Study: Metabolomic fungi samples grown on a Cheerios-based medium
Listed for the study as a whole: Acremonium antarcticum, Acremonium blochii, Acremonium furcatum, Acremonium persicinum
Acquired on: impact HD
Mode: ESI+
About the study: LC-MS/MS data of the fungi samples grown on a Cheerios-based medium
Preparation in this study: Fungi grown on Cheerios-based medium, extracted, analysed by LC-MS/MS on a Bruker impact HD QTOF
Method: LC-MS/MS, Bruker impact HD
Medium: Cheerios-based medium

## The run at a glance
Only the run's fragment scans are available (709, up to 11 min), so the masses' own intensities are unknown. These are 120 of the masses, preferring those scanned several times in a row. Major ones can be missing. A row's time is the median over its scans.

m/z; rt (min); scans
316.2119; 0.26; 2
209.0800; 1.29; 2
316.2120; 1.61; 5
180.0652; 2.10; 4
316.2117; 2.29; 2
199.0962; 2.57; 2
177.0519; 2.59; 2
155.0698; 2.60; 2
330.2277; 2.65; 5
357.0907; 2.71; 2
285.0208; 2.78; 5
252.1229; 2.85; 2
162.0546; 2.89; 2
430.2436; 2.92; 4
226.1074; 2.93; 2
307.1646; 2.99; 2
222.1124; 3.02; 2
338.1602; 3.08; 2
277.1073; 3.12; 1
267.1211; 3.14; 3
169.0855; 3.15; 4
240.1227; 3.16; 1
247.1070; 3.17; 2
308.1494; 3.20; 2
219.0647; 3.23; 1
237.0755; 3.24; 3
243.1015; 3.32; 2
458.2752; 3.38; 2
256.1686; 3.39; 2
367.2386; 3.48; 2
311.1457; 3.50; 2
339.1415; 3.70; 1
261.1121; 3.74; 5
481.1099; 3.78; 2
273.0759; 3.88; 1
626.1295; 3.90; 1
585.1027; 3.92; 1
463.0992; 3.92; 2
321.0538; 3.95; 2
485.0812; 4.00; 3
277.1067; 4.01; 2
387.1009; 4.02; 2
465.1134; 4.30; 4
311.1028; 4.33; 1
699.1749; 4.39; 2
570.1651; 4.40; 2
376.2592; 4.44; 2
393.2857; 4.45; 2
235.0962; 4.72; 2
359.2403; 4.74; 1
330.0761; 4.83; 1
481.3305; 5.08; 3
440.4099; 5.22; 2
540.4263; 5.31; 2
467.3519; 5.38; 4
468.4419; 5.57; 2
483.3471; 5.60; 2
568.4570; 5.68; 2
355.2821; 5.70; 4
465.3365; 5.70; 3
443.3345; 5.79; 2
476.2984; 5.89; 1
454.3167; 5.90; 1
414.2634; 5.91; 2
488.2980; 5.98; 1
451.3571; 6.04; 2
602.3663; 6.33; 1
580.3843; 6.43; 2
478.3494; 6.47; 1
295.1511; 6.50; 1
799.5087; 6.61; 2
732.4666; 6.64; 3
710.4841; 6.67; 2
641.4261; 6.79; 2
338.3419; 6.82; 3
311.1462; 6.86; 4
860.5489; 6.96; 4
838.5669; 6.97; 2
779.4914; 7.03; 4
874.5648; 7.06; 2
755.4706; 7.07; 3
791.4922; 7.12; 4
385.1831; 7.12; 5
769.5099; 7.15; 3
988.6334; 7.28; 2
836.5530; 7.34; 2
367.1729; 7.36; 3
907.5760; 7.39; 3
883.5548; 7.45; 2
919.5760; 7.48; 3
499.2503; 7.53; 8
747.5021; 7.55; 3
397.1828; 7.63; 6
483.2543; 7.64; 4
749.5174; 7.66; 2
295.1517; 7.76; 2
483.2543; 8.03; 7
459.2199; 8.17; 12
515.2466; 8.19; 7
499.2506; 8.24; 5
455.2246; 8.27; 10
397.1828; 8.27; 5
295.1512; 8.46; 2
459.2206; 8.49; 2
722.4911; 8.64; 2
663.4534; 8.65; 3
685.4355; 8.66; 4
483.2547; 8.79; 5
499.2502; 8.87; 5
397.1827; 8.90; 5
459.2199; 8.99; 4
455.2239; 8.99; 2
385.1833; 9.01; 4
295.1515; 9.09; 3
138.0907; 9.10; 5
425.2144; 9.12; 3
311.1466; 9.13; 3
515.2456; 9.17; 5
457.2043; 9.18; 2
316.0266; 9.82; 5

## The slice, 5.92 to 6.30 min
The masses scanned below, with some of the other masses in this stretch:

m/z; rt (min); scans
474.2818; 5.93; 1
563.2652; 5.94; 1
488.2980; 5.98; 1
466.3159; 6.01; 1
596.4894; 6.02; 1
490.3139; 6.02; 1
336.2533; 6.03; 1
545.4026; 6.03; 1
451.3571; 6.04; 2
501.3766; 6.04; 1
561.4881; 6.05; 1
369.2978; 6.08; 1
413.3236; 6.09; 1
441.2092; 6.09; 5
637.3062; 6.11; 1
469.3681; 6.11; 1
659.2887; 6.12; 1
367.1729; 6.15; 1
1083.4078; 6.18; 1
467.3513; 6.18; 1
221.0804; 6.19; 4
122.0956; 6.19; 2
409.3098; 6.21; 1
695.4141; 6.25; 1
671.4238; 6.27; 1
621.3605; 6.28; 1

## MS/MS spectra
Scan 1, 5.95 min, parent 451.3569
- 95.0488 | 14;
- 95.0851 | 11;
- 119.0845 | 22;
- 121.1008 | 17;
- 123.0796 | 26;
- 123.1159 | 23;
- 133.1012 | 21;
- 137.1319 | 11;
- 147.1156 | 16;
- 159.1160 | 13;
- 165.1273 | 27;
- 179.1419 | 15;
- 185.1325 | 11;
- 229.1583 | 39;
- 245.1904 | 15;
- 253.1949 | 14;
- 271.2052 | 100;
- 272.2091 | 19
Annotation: Peaks explained: 271.2052 C19H27O+, 229.1583 C16H21O+, 165.1273 C11H17O+. Precursor ion composition C31H47O2+; no structure assigned.

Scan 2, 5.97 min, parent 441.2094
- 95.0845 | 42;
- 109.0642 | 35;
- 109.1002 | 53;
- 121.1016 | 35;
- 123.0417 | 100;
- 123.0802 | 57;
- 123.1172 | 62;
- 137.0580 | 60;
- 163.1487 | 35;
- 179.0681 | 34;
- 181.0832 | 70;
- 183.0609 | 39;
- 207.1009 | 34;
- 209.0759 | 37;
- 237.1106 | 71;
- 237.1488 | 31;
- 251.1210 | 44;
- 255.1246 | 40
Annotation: Ion C20H34NaO9+, likely [M+Na]+ of C20H34O9; structure open. A better scan would help confirm this. Confidence 0.72.

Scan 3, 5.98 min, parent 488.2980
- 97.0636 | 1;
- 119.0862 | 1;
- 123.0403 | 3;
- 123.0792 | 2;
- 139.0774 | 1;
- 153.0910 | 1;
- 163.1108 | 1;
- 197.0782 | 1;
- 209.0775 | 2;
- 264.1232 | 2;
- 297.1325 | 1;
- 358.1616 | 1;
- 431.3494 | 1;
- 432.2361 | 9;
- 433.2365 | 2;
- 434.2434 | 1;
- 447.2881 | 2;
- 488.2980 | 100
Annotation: Mass differences fit C4H8 to 432.2361. Fragments: 432.2361 C22H35NNaO6+, 264.1232 C14H18NO4+. Tentative composition C26H43NNaO6+. Confidence 0.81.

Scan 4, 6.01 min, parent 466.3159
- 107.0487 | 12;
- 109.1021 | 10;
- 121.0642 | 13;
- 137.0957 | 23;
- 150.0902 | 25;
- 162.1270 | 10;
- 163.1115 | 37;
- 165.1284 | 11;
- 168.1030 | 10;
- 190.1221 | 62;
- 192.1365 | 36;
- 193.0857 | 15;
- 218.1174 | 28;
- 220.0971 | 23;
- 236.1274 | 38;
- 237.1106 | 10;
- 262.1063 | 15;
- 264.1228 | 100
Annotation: Tentative composition C26H44NO6+. This ion alone may not settle the call. Confidence 0.80.

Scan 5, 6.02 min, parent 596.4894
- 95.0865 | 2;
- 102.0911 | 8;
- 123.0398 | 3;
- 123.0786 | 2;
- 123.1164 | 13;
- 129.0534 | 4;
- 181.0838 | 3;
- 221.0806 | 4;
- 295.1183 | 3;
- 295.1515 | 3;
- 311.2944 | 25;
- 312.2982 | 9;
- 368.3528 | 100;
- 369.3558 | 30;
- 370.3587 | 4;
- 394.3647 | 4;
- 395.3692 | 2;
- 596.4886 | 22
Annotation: Tentative composition C35H66NO6+. A better scan would help confirm this.

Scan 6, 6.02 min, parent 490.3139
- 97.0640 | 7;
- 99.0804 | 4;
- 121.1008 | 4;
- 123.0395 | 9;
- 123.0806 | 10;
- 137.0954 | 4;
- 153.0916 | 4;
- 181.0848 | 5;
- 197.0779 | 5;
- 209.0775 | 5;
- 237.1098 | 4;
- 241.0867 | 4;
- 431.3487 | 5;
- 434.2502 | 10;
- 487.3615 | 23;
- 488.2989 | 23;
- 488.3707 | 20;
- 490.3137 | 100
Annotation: Mass differences fit C4H8 to 434.2502. By mass alone: 137.0954 C9H13O+, 121.1008 C9H13+, 99.0804 C6H11O+.

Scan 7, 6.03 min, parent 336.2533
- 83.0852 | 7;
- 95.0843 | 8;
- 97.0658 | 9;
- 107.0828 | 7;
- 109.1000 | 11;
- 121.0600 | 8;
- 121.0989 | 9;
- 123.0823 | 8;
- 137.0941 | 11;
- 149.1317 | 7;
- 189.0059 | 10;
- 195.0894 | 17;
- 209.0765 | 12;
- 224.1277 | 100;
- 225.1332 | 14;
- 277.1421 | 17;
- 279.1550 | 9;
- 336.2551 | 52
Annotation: By mass alone: 149.1317 C11H17+, 83.0852 C6H11+. Ranked ion formulas (unconfirmed): C20H34NO3+, score 0.10.

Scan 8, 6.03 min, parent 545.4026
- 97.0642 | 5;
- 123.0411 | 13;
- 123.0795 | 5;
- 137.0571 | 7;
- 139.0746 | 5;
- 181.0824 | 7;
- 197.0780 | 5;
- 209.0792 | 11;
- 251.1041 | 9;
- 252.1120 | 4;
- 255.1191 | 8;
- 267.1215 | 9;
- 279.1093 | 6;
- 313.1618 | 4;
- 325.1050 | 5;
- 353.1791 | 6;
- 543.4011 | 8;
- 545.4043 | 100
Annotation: Not annotated.

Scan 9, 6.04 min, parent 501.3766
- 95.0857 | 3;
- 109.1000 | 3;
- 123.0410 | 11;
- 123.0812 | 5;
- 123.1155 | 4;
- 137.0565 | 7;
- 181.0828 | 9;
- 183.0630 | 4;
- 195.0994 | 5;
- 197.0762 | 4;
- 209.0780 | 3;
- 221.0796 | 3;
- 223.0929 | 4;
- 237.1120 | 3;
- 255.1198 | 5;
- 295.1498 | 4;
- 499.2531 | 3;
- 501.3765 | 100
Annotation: By mass alone: 95.0857 C7H11+.

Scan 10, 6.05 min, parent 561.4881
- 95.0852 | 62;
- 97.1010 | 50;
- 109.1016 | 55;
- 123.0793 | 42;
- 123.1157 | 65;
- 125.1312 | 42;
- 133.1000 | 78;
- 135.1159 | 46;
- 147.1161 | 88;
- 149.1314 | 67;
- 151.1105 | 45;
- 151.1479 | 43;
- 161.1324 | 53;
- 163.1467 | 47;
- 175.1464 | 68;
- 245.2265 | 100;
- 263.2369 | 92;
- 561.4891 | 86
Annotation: Assigned ions: 263.2369 C18H31O+, 245.2265 C18H29+. Composition C36H65O4+; not identified further. Confidence 0.99.

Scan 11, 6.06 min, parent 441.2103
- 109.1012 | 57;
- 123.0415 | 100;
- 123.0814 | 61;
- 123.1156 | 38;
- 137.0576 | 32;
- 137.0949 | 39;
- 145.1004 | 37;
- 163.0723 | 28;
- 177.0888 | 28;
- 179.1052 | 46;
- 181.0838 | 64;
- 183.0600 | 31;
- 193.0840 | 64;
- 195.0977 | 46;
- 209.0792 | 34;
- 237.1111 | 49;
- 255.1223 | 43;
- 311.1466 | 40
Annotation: Ion C20H34NaO9+, likely [M+Na]+ of C20H34O9; structure open. A better scan would help confirm this. Confidence 0.74.

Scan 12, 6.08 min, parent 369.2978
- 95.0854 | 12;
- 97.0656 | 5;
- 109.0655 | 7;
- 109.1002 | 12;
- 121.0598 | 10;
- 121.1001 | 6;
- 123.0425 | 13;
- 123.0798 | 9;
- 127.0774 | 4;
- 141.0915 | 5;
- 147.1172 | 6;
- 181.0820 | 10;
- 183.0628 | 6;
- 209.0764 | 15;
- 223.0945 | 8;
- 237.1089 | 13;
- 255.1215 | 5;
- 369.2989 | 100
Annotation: Tentative composition C22H41O4+. A better scan would help confirm this.

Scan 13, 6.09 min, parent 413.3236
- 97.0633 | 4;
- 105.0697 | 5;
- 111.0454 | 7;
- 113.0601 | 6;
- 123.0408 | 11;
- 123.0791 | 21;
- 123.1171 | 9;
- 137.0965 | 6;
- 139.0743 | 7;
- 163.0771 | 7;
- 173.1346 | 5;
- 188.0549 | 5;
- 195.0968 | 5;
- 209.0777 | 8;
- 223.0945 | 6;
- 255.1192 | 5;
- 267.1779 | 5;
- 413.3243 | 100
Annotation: By mass alone: 123.1171 C9H15+, 105.0697 C8H9+.

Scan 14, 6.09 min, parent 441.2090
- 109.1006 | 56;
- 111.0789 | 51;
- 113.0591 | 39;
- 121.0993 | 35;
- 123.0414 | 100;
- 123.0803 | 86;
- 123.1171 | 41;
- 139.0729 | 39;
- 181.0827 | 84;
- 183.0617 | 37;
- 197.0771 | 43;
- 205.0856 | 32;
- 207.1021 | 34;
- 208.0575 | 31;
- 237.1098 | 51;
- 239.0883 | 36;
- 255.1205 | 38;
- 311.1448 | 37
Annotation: Ion C20H34NaO9+, likely [M+Na]+ of C20H34O9; structure open. A better scan would help confirm this. Confidence 0.81.

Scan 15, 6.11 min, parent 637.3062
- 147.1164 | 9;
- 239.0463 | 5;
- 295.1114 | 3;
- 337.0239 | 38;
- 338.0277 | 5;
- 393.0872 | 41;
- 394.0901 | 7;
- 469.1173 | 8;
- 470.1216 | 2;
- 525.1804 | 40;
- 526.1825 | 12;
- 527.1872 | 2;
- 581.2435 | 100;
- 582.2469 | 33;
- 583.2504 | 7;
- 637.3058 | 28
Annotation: Mass differences fit C4H8 to 581.2435. Peaks explained: 581.2435 C29H43O8P2+, 525.1804 C25H35O8P2+, 147.1164 C11H15+. Tentative composition C33H51O8P2+. Confidence 0.58.
Structure candidates for C33H50O8P2 [M+H]+, most likely first:
0.47 CC(C)(C)c1ccc(OP2(=O)OCC3(CO2)COP(=O)(Oc2ccc(C(C)(C)C)cc2C(C)(C)C)OC3)c(C(C)(C)C)c1
0.53 not listed

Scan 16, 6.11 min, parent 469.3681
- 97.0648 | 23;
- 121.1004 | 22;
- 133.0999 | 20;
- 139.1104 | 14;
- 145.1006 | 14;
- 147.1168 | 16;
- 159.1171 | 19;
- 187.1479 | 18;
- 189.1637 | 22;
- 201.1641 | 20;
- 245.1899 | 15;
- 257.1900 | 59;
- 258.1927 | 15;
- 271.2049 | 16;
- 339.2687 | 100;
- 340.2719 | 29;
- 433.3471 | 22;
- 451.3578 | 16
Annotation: Mass differences fit H2O to 451.3578, 2 H2O to 433.3471. Assigned product ions: 257.1900 C18H25O+, 97.0648 C6H9O+. Tentative composition C31H49O3+. Confidence 0.83.

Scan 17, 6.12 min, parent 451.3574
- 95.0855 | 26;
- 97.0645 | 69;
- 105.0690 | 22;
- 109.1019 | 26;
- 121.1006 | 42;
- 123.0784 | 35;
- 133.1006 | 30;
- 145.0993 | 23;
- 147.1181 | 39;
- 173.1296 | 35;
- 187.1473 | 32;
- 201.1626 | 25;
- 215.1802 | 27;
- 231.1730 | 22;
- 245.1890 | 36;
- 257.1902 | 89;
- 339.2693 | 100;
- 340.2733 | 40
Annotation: Tentative composition C31H47O2+. This ion alone may not settle the call.

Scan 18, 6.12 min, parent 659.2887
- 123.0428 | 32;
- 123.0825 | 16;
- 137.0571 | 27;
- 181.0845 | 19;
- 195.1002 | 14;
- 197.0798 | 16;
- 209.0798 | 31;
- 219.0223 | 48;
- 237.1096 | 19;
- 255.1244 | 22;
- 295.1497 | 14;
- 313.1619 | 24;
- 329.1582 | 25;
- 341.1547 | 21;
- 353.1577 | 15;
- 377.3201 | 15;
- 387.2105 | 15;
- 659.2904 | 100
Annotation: Not annotated.

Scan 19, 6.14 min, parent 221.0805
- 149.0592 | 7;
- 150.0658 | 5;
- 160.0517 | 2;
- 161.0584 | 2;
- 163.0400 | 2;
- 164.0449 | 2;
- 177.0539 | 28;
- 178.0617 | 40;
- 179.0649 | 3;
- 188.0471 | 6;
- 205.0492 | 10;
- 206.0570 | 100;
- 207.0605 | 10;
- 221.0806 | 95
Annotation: Peaks explained: 205.0492 C11H9O4+, 177.0539 C10H9O3+, 161.0584 C10H9O2+, 149.0592 C9H9O2+. Level 3: C12H12O4 | [M+H]+ | Eugenitin or isomer | Cc1cc(=O)c2c(O)c(C)c(OC)cc2o1

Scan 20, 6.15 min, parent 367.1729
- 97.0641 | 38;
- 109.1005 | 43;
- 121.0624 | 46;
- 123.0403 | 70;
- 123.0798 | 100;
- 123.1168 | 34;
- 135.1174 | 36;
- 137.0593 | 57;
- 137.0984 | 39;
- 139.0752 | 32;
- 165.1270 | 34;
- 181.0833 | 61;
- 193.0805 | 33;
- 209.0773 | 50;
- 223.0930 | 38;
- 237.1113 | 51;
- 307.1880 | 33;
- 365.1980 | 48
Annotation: Tentative composition C19H27O7+. A better scan would help confirm this. Some main peaks are unassigned, so the spectrum may be mixed.

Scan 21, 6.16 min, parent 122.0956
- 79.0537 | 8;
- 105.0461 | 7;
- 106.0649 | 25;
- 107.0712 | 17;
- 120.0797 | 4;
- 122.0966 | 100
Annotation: Peaks explained: 106.0649 C7H8N+, 79.0537 C6H7+. Ion C8H12N+, likely [M+H]+ of C8H11N; structure open. Confidence 0.98.
Structure candidates for C8H11N [M+H]+, most likely first:
0.38 2,4,6-Trimethylpyridine, Cc1cc(C)nc(C)c1
0.04 2,3,6-trimethylpyridine, Cc1ccc(C)c(C)n1
0.58 not listed

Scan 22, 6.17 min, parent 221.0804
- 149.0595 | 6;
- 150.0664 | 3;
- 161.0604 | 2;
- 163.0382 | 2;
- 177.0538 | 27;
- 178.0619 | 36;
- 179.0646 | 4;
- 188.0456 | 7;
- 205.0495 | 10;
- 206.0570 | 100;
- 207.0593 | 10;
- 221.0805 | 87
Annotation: Peaks explained: 205.0495 C11H9O4+, 177.0538 C10H9O3+, 149.0595 C9H9O2+. Formula C12H12O4, ion [M+H]+. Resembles Eugenitin (COc1cc2oc(C)cc(=O)c2c(O)c1C) but not peak for peak; possibly an isomer.

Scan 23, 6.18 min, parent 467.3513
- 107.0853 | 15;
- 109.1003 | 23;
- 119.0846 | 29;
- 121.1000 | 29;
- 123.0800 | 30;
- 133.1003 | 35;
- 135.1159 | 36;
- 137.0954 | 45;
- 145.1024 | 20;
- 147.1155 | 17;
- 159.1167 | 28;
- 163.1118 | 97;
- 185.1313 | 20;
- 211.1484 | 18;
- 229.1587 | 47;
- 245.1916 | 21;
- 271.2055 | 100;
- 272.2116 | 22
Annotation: Fragment formulas: 271.2055 C19H27O+, 163.1118 C11H15O+. Precursor ion composition C31H47O3+; no structure assigned.

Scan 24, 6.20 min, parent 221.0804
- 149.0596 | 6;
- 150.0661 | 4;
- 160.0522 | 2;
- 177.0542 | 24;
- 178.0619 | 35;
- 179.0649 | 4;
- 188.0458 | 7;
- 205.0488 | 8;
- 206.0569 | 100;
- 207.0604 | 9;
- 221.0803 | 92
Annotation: Fragment formulas: 205.0488 C11H9O4+, 177.0542 C10H9O3+, 149.0596 C9H9O2+. [M+H]+ of C12H12O4. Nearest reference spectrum Eugenitin, COc1cc2oc(C)cc(=O)c2c(O)c1C; the fit is partial, so an isomer is as likely.

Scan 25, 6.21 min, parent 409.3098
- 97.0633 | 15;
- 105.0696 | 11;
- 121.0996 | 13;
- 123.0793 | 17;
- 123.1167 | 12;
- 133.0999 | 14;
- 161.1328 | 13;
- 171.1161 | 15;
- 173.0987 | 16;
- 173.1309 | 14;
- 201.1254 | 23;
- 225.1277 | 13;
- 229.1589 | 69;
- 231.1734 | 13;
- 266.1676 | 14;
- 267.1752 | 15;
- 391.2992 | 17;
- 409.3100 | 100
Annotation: Mass differences fit H2O to 391.2992. Tentative composition C28H41O2+. A better scan would help confirm this.

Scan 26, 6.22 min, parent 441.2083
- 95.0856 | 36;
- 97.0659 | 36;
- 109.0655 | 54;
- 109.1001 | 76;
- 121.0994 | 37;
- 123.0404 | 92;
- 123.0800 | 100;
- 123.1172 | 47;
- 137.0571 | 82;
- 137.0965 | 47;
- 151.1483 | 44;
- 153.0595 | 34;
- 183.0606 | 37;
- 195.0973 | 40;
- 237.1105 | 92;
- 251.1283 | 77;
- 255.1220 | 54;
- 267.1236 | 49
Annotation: Ion C20H34NaO9+, likely [M+Na]+ of C20H34O9; structure open. A better scan would help confirm this. Confidence 0.81.

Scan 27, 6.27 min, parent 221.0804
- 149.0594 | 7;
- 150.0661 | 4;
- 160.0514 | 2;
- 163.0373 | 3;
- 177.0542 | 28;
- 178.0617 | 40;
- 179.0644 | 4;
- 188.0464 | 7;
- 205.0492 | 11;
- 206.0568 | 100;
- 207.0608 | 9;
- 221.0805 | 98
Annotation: Fragment formulas: 205.0492 C11H9O4+, 177.0542 C10H9O3+, 149.0594 C9H9O2+. Tentative: Eugenitin (C12H12O4, [M+H]+), COc1cc2oc(C)cc(=O)c2c(O)c1C, or a close isomer.

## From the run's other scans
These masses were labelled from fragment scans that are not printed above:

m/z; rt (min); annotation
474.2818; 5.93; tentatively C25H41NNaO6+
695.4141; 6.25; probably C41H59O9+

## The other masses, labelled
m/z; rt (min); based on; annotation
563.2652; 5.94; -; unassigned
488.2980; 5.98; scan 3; tentatively C26H43NNaO6+
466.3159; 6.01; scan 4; tentatively C26H44NO6+
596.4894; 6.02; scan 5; tentatively C35H66NO6+
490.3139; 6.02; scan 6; unassigned
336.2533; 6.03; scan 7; unassigned
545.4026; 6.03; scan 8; unassigned
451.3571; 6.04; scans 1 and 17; C31H47O2+
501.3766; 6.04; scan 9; unassigned
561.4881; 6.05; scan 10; C36H65O4+
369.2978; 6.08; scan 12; tentatively C22H41O4+
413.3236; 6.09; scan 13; unassigned
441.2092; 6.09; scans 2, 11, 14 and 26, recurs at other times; probably C20H34O9 [M+Na]+ (perhaps background, or a peak's tail)
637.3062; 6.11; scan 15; tentatively C33H51O8P2+
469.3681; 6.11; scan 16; tentatively C31H49O3+
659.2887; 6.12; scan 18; unassigned
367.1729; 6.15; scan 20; tentatively C19H27O7+ (the spectrum may be mixed)
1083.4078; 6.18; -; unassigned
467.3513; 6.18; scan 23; C31H47O3+
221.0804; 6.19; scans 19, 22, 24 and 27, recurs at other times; tentatively Eugenitin or an isomer, C12H12O4 [M+H]+ (perhaps background, or a peak's tail)
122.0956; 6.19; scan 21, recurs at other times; probably C8H11N [M+H]+ (perhaps background, or a peak's tail)
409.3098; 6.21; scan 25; tentatively C28H41O2+
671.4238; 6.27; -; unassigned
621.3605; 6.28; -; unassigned